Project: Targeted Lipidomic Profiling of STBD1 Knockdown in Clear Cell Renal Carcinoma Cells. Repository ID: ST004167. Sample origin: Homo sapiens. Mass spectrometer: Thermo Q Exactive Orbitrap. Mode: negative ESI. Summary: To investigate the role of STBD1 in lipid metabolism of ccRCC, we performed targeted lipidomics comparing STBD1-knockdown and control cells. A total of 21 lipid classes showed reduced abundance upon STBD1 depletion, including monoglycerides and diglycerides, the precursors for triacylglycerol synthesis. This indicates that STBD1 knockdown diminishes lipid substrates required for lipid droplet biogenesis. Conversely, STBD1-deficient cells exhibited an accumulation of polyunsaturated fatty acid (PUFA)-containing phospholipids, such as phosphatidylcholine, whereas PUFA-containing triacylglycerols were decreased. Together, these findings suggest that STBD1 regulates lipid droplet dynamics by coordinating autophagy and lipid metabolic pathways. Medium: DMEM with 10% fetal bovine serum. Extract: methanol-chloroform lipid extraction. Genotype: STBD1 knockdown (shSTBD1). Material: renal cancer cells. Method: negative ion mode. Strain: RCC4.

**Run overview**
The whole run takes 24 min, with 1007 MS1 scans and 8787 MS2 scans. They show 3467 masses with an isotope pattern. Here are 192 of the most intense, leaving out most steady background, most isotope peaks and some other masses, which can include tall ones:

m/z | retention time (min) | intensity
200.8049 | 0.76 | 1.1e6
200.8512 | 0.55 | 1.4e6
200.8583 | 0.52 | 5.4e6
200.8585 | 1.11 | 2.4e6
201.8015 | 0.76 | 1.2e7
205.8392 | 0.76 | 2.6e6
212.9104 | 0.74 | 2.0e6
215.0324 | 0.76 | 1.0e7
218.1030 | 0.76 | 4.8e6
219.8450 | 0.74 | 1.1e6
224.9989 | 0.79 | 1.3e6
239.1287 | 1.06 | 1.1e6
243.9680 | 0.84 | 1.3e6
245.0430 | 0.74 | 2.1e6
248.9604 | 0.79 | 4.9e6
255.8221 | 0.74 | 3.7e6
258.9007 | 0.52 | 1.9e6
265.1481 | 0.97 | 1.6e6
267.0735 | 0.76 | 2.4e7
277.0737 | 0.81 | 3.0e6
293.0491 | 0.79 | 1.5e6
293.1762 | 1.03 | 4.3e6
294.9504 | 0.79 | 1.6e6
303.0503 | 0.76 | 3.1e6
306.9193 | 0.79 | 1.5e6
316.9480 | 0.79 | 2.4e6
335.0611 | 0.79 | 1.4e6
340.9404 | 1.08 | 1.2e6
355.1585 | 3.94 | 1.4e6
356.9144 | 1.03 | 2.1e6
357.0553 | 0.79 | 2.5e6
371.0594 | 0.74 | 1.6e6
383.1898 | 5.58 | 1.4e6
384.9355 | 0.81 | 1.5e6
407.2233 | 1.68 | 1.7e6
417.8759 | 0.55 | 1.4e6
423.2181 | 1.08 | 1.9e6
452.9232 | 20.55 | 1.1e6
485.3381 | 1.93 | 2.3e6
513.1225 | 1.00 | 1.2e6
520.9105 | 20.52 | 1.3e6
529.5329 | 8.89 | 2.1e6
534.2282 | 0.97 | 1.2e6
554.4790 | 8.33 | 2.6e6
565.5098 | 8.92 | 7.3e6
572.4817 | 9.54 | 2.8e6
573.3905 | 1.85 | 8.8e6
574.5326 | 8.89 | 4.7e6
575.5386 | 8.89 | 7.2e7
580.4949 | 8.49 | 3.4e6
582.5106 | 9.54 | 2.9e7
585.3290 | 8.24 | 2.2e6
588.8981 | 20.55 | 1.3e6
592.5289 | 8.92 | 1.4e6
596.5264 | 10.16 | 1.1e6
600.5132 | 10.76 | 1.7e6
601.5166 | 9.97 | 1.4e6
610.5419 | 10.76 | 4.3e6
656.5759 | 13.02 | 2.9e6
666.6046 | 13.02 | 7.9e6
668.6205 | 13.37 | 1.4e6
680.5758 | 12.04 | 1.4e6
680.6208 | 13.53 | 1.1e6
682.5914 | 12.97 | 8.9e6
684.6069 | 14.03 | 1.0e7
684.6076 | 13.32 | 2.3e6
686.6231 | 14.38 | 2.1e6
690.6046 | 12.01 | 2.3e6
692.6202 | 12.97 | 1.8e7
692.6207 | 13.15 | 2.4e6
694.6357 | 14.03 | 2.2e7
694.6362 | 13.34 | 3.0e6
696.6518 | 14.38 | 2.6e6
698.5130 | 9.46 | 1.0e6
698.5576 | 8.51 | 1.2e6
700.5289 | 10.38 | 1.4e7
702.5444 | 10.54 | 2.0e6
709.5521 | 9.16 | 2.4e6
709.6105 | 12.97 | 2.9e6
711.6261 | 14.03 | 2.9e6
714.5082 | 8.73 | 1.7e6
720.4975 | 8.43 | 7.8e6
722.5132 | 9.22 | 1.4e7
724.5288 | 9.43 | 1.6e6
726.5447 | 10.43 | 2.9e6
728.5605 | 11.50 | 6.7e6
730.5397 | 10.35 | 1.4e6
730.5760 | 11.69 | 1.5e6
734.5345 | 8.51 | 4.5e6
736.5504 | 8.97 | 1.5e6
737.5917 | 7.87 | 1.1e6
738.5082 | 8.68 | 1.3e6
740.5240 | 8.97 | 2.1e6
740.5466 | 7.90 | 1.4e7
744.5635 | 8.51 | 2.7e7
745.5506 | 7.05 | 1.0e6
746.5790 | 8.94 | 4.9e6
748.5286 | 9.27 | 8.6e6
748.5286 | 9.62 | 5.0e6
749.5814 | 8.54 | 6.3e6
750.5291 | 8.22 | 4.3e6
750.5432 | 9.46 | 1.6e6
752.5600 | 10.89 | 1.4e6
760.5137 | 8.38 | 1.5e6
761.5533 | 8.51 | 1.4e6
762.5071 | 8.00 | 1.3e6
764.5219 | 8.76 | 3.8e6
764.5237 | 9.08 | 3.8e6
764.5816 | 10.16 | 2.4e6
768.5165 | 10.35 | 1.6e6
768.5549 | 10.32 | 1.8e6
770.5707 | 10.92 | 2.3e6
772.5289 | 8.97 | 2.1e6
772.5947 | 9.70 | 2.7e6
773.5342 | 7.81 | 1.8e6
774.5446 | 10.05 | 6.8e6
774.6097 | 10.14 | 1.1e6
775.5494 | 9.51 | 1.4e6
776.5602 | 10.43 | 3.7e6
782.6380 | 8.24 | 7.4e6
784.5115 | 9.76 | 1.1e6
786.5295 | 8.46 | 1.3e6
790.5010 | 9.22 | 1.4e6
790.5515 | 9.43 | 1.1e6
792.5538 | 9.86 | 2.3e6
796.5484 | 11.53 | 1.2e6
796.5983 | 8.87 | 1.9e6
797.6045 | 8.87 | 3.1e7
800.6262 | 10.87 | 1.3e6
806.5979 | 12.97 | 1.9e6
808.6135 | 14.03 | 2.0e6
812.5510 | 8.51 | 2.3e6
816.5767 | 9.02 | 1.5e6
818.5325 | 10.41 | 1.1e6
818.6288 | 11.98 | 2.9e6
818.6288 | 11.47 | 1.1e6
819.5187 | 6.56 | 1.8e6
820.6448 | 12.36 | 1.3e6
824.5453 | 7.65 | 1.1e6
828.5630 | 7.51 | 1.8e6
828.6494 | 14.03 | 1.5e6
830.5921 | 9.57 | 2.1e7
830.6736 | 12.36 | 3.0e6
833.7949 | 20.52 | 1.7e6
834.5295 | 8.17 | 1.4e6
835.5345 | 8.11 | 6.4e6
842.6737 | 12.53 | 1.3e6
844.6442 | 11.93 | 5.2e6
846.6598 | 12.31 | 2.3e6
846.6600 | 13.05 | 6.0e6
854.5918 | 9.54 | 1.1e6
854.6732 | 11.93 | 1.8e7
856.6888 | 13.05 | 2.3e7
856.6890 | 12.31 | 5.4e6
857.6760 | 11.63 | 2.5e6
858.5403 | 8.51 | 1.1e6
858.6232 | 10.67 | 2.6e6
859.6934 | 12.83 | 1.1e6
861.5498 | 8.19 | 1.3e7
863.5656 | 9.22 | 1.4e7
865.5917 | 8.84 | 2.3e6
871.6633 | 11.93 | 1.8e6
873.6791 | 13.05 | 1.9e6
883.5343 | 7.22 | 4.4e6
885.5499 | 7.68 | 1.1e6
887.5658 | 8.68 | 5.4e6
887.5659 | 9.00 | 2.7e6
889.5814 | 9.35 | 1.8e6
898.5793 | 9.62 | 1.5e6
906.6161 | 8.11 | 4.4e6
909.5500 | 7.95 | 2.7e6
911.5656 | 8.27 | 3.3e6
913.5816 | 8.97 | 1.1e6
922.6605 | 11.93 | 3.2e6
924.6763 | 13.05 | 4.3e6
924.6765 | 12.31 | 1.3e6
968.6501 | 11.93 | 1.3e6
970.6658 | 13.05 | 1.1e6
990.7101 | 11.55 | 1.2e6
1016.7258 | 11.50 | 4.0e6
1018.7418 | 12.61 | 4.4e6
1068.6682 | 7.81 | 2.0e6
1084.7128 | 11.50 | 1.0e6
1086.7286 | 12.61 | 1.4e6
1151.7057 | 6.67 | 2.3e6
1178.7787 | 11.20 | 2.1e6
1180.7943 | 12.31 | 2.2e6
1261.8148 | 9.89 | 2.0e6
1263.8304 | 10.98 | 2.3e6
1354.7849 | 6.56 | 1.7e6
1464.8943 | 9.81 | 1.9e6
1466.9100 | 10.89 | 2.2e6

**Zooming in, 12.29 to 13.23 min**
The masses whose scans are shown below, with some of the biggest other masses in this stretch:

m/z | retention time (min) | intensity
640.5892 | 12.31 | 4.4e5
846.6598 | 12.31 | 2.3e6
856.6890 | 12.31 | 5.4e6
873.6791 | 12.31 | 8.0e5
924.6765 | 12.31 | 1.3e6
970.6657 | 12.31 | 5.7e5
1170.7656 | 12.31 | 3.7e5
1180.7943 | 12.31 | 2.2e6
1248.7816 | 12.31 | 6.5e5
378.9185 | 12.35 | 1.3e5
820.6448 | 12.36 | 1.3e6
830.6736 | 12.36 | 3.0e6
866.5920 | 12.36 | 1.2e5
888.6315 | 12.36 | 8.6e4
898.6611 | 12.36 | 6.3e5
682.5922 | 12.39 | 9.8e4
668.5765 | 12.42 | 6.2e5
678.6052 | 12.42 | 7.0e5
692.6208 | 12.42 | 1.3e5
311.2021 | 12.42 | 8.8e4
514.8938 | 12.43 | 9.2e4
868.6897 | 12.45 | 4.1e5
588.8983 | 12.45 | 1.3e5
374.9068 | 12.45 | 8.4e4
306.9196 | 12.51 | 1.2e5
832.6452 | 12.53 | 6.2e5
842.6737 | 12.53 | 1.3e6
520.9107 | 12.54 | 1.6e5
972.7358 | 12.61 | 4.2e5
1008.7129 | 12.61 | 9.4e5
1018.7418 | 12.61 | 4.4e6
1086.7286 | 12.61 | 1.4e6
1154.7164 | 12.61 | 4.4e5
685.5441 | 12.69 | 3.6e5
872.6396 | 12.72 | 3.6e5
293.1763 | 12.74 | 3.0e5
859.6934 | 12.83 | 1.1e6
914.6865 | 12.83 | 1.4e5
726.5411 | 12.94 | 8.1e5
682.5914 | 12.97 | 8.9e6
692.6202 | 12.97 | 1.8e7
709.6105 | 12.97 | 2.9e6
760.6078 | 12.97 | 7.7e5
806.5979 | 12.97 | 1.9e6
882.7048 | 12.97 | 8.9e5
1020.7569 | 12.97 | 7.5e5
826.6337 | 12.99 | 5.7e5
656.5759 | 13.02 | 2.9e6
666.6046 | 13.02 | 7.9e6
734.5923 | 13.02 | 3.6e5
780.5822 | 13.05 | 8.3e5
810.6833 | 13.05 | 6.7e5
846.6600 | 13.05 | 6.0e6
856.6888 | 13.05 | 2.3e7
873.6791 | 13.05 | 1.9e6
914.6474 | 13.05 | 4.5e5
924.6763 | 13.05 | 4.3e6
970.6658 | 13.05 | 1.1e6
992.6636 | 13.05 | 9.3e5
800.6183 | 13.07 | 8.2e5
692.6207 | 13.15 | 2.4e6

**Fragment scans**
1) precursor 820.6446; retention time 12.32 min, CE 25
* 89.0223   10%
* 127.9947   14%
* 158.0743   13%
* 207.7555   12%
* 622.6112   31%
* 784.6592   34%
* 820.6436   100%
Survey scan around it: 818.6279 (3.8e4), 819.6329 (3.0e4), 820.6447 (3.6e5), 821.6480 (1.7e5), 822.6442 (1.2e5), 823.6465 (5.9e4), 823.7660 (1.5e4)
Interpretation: Best ion formula, uncertain: C45H91NO9P-. This scan alone may not settle the call.

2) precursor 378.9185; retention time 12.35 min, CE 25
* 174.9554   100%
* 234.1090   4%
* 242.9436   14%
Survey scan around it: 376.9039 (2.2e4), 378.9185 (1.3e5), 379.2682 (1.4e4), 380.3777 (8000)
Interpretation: Reads as inorganic or metal-containing ion.

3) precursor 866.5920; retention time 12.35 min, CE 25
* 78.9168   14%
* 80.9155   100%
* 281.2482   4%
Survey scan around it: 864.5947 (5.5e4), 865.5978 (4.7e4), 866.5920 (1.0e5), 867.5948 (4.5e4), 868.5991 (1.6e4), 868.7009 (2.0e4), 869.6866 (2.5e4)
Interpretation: Best ion formula, uncertain: C48H85NO10P-. This scan alone may not settle the call. Some main peaks are unassigned, so the spectrum may be mixed.

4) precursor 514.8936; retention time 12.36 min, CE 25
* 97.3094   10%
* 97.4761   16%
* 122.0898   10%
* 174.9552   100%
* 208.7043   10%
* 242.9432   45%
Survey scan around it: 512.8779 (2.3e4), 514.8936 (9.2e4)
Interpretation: Reads as inorganic or metal-containing ion. This scan alone may not settle the call.

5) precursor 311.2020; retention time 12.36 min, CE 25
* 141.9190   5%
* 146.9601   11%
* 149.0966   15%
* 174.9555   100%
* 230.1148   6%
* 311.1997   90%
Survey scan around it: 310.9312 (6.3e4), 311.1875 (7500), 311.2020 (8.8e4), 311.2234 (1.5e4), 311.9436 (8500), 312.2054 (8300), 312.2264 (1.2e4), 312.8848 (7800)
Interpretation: Best ion formula, uncertain: C21H27O2-. Some main peaks are unassigned, so the spectrum may be mixed.

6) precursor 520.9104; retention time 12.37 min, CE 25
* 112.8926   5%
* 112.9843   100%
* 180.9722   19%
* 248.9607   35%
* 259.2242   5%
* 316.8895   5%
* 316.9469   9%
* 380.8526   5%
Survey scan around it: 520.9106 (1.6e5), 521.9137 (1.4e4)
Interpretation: Reads as inorganic or metal-containing ion.

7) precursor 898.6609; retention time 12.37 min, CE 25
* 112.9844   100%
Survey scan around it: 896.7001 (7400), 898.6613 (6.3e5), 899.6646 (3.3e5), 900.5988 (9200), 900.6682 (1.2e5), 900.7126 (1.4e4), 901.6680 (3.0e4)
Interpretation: Best ion formula, uncertain: C48H93NNaO12-. Another ion of the same compound would help confirm this.

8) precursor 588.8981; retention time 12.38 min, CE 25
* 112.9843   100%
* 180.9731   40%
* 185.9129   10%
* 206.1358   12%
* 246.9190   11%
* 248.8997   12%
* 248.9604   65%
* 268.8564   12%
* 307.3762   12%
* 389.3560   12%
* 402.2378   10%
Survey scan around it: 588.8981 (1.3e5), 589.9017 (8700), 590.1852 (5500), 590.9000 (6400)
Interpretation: Reads as inorganic or metal-containing ion.

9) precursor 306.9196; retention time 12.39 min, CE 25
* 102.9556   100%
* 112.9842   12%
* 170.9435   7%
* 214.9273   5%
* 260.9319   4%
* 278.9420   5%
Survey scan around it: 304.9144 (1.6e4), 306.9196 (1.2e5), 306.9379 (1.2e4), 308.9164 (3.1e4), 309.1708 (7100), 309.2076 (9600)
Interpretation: Reads as inorganic or metal-containing ion.

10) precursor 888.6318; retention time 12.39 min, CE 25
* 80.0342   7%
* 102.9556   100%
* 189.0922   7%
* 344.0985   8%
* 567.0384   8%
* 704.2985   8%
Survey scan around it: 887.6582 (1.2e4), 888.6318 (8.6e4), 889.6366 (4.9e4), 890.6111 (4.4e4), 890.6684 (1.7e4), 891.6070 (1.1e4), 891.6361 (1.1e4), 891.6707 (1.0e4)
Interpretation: Best ion formula, uncertain: C46H92NNaO11P-. Another ion of the same compound would help confirm this.
Peaks: m/z 102.9556 HNaO3P-; m/z 189.0922 C12H13O2-

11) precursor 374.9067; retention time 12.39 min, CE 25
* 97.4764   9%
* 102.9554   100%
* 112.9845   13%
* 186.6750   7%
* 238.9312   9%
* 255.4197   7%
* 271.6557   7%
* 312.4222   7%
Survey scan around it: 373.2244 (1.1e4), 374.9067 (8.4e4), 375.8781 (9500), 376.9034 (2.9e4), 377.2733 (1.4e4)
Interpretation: Likely salt cluster ion: C5H5O10ClNa5-. This scan alone may not settle the call.

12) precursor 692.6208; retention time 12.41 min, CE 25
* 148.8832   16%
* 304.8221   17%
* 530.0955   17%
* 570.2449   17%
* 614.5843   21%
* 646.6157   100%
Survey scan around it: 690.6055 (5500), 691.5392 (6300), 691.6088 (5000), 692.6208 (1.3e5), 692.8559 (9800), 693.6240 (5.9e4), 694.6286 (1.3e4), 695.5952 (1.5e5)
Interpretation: Best ion formula, uncertain: C43H82NO5-.
Peaks: m/z 646.6157 C42H80NO3- loss of CH2O2

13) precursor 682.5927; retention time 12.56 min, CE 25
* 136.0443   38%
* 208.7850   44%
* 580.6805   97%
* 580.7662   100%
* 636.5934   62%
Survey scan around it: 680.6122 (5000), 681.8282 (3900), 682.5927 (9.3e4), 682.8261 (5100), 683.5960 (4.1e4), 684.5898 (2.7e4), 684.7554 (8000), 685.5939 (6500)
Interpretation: Reads as inorganic or metal-containing ion.

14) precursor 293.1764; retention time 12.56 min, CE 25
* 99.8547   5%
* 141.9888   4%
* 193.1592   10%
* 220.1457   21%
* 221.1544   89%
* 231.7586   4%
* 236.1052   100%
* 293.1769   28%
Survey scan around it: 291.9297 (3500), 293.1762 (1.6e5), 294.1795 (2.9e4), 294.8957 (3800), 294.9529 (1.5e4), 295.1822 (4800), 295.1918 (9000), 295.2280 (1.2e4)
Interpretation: C17H25O4-; most likely C17H26O4 as [M-H]-. No structure assigned.
Peaks: m/z 193.1592 C13H21O-; m/z 221.1544 C14H21O2- loss of C3H4O2; m/z 236.1052 C13H16O4-•; m/z 293.1769 C17H25O4- (precursor)
Possible structures for C17H26O4 [M-H]- (probability): CC(C)(C)C1=CC(O)(CCC(=O)O)C=C(C(C)(C)C)C1=O 0.36; CCOC(=O)C1=CC(O)(C(C)(C)C)C(=O)C(C(C)(C)C)=C1 0.04; (3,5-ditert-butyl-4-hydroxyphenyl) 3-hydroxypropanoate, CC(C)(C)c1cc(OC(=O)CCO)cc(C(C)(C)C)c1O 0.04; something else 0.56

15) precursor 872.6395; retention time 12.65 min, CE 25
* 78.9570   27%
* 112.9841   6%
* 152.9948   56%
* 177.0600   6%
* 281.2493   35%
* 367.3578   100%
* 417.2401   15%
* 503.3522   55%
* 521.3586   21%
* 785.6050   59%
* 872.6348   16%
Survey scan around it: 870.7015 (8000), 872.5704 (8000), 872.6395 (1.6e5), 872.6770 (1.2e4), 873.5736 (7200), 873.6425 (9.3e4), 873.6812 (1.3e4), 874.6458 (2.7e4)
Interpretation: phosphatidylserine; PS 18:1_24:0; C48H92NO10P; [M-H]-.
Peaks: m/z 152.9948 C3H6O5P-; m/z 281.2493 C18H33O2-; m/z 367.3578 C24H47O2-; m/z 417.2401 C21H38O6P-; m/z 785.6050 C45H86O8P- loss of C3H5NO2; m/z 872.6348 C48H91NO10P- (precursor)

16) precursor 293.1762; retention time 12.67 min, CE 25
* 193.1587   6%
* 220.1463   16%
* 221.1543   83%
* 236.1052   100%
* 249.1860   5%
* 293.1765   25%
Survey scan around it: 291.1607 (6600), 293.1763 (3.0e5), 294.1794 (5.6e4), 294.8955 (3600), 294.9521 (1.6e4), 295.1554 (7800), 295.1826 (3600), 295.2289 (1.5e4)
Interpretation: Composition C17H25O4-; not identified further.
Peaks: m/z 220.1463 C14H20O2-•; m/z 221.1543 C14H21O2- loss of C3H4O2; m/z 236.1052 C13H16O4-•; m/z 249.1860 C16H25O2- loss of CO2; m/z 293.1765 C17H25O4- (precursor)

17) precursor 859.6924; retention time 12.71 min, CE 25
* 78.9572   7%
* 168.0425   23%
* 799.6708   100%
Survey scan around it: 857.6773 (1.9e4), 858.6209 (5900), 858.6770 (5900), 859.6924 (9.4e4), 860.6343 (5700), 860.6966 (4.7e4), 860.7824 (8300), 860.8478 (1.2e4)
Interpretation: Fragments are those of a sphingomyelin. Mass fits SM 42:1;O2, C47H95N2O6P, as [M+HCOO]-. Only the total of carbons and double bonds is known.
Peaks: m/z 168.0425 C4H11NO4P-; m/z 799.6708 C46H92N2O6P- loss of C2H4O2

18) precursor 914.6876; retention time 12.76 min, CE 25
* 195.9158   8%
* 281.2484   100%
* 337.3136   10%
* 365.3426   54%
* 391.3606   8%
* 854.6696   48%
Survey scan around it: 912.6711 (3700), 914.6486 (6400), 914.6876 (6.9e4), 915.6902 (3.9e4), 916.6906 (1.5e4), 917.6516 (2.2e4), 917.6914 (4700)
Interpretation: C51H97NO10P-; most likely C50H96NO8P as [M+HCOO]-. No structure assigned. Class: Glycerophospholipids.
Peaks: m/z 281.2484 C18H33O2-; m/z 365.3426 C24H45O2-

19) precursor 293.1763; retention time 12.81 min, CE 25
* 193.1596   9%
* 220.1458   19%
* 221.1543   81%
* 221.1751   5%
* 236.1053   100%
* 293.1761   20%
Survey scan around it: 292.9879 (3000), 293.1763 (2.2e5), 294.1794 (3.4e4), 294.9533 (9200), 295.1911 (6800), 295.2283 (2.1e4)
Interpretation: C17H25O4-; most likely C17H26O4 as [M-H]-. No structure assigned.
Peaks: m/z 193.1596 C13H21O-; m/z 220.1458 C14H20O2-•; m/z 221.1543 C14H21O2- loss of C3H4O2; m/z 236.1053 C13H16O4-•; m/z 293.1761 C17H25O4- (precursor)
Possible structures for C17H26O4 [M-H]- (probability): CC(C)(C)C1=CC(O)(CCC(=O)O)C=C(C(C)(C)C)C1=O 0.37; CCOC(=O)C1=CC(O)(C(C)(C)C)C(=O)C(C(C)(C)C)=C1 0.04; (3,5-ditert-butyl-4-hydroxyphenyl) 3-hydroxypropanoate, CC(C)(C)c1cc(OC(=O)CCO)cc(C(C)(C)C)c1O 0.04; something else 0.55

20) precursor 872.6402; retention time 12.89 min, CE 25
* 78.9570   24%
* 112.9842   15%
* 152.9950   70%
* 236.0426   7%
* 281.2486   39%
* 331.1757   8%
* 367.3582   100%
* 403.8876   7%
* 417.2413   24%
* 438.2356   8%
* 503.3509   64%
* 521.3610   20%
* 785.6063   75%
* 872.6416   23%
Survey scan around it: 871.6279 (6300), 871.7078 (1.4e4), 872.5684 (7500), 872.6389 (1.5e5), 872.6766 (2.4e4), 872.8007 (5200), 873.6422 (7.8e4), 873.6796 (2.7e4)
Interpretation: [M-H]- of PS 18:1_24:0, C48H92NO10P (rule-based lipid annotation).
Peaks: m/z 152.9950 C3H6O5P-; m/z 281.2486 C18H33O2-; m/z 331.1757 C16H27O7-; m/z 367.3582 C24H47O2-; m/z 417.2413 C21H38O6P-; m/z 503.3509 C27H52O6P-; m/z 521.3610 C27H54O7P-; m/z 785.6063 C45H86O8P- loss of C3H5NO2; m/z 872.6416 C48H91NO10P- (precursor)

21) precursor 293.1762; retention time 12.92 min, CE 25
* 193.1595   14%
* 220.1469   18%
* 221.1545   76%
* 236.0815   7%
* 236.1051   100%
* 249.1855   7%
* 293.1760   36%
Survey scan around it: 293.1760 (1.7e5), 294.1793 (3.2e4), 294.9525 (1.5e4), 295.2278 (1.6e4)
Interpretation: Composition C17H25O4-; not identified further.
Peaks: m/z 193.1595 C13H21O-; m/z 220.1469 C14H20O2-•; m/z 221.1545 C14H21O2- loss of C3H4O2; m/z 236.1051 C13H16O4-•; m/z 249.1855 C16H25O2- loss of CO2; m/z 293.1760 C17H25O4- (precursor)

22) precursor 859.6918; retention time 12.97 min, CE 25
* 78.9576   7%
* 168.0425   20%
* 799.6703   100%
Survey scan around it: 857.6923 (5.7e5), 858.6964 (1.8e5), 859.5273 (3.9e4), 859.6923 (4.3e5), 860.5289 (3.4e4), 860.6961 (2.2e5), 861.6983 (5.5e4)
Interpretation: [M+HCOO]- of SM 42:1;O2, C47H95N2O6P (rule-based lipid annotation). Only the total of carbons and double bonds is known.
Peaks: m/z 168.0425 C4H11NO4P-; m/z 799.6703 C46H92N2O6P- loss of C2H4O2

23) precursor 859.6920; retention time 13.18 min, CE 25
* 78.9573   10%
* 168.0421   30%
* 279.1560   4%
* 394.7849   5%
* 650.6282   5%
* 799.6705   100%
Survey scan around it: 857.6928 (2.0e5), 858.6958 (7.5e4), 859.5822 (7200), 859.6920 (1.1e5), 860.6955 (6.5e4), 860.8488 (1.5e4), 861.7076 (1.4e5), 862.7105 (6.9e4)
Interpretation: SM 42:1;O2, C47H95N2O6P, [M+HCOO]-; sphingomyelin by its class-specific fragments.
Peaks: m/z 168.0421 C4H11NO4P-; m/z 799.6705 C46H92N2O6P- loss of C2H4O2

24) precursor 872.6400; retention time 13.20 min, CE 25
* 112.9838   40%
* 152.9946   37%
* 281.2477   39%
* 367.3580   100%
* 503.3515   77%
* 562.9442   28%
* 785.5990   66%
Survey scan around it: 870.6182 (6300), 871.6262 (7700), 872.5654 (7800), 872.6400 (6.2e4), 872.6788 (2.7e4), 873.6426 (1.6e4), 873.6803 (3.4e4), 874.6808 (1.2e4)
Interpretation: Composition C48H91NO10P-; not identified further. Class: Glycerophospholipids.
Peaks: m/z 281.2477 C18H33O2-; m/z 367.3580 C24H47O2-; m/z 503.3515 C27H52O6P-

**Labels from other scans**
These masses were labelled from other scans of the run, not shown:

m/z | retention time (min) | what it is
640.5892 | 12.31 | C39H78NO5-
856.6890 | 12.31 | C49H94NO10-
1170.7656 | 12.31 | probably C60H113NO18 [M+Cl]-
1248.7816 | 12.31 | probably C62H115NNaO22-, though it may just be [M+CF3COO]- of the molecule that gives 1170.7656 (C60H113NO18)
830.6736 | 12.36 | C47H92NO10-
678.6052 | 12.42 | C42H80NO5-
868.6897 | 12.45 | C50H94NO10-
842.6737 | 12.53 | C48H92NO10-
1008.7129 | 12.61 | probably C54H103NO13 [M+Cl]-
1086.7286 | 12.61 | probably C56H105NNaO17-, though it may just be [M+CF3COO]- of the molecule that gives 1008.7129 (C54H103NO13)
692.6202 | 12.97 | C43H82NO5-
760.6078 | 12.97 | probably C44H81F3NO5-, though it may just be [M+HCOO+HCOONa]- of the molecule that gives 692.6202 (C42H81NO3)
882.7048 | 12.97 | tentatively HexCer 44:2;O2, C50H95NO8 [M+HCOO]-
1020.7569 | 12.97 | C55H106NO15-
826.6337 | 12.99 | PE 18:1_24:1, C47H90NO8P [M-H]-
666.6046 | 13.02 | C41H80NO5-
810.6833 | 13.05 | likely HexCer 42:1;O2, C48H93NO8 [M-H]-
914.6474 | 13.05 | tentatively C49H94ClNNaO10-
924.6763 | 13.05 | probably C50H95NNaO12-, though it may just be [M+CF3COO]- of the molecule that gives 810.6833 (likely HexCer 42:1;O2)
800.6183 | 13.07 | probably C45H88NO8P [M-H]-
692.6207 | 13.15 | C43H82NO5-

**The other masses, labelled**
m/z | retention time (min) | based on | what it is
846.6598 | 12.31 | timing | probably [M+Cl]- of the molecule that gives 856.6890 (C48H93NO8)
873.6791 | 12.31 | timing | probably [M+NO3]- of the molecule that gives 856.6890 (C48H93NO8)
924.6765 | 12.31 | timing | probably [M+HCOO+HCOONa]- of the molecule that gives 856.6890 (C48H93NO8)
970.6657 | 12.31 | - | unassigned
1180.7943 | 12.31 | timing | probably [M+HCOO]- of the molecule that gives 1170.7656 (C60H113NO18)
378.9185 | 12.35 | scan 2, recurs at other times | probably an inorganic or metal-containing ion (perhaps background, or a peak's tail)
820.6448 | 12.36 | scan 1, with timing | tentatively C45H91NO9P-, though it may just be [M+Cl]- of the molecule that gives 830.6736 (C46H91NO8)
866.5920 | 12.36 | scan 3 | tentatively C48H85NO10P- (the spectrum may be mixed)
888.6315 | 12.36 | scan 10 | tentatively C46H92NNaO11P-
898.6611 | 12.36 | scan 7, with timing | probably [M+HCOO+HCOONa]- of the molecule that gives 830.6736 (C46H91NO8)
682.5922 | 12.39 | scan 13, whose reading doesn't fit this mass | unassigned
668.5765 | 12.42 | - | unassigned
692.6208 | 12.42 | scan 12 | tentatively C43H82NO5-
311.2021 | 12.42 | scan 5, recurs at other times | tentatively C21H27O2- (the spectrum may be mixed) (perhaps background, or a peak's tail)
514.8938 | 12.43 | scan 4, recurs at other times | probably an inorganic or metal-containing ion (perhaps background, or a peak's tail)
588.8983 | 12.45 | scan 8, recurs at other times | probably an inorganic or metal-containing ion (perhaps background, or a peak's tail)
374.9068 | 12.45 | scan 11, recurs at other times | probably a salt cluster ion (perhaps background, or a peak's tail)
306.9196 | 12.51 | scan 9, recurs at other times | probably an inorganic or metal-containing ion (perhaps background, or a peak's tail)
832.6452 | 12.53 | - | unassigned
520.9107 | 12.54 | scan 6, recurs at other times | probably an inorganic or metal-containing ion (perhaps background, or a peak's tail)
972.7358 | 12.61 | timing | probably [M-H]- of the molecule that gives 1008.7129 (C54H103NO13)
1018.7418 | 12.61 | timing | probably [M+HCOO]- of the molecule that gives 1008.7129 (C54H103NO13)
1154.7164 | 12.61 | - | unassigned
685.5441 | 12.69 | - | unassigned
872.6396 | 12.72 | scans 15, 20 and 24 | PS 18:1_24:0, C48H92NO10P [M-H]-
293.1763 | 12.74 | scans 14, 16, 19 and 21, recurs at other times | probably C17H26O4 [M-H]- (perhaps background, or a peak's tail)
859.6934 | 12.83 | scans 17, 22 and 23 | SM 42:1;O2, C47H95N2O6P [M+HCOO]-
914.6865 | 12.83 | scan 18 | probably C50H96NO8P [M+HCOO]-
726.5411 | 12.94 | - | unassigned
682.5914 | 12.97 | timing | probably [M+Cl]- of the molecule that gives 692.6202 (C42H81NO3)
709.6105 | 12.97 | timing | probably [M+NO3]- of the molecule that gives 692.6202 (C42H81NO3)
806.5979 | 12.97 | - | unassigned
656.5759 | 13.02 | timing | probably [M+Cl]- of the molecule that gives 666.6046 (C40H79NO3)
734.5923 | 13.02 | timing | probably [M+HCOO+HCOONa]- of the molecule that gives 666.6046 (C40H79NO3)
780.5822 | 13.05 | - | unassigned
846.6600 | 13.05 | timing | probably [M+Cl]- of the molecule that gives 810.6833 (likely HexCer 42:1;O2)
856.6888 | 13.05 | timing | probably [M+HCOO]- of the molecule that gives 810.6833 (likely HexCer 42:1;O2)
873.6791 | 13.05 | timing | probably [M+NO3]- of the molecule that gives 810.6833 (likely HexCer 42:1;O2)
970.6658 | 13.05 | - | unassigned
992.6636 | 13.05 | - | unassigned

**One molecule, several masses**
- At 12.31 min, 2 masses probably come from one molecule, C60H113NO18: 1170.7656 [M+Cl]- and 1180.7943 [M+HCOO]-.
- At 12.31 min, 4 masses probably come from one molecule, C48H93NO8: 856.6890 [M+HCOO]-, 846.6598 [M+Cl]-, 873.6791 [M+NO3]- and 924.6765 [M+HCOO+HCOONa]-.
- At 12.36 min, 2 masses probably come from one molecule, C46H91NO8: 830.6736 [M+HCOO]- and 898.6611 [M+HCOO+HCOONa]-.
- At 12.61 min, 3 masses probably come from one molecule, C54H103NO13: 1008.7129 [M+Cl]-, 972.7358 [M-H]- and 1018.7418 [M+HCOO]-.
- At 12.97 min, 3 masses probably come from one molecule, C42H81NO3: 692.6202 [M+HCOO]-, 682.5914 [M+Cl]- and 709.6105 [M+NO3]-.
- At 13.02 min, 3 masses probably come from one molecule, C40H79NO3: 666.6046 [M+HCOO]-, 656.5759 [M+Cl]- and 734.5923 [M+HCOO+HCOONa]-.
- At 13.05 min, 4 masses probably come from one molecule, likely HexCer 42:1;O2 (C48H93NO8): 810.6833 [M-H]-, 856.6888 [M+HCOO]-, 846.6600 [M+Cl]- and 873.6791 [M+NO3]-.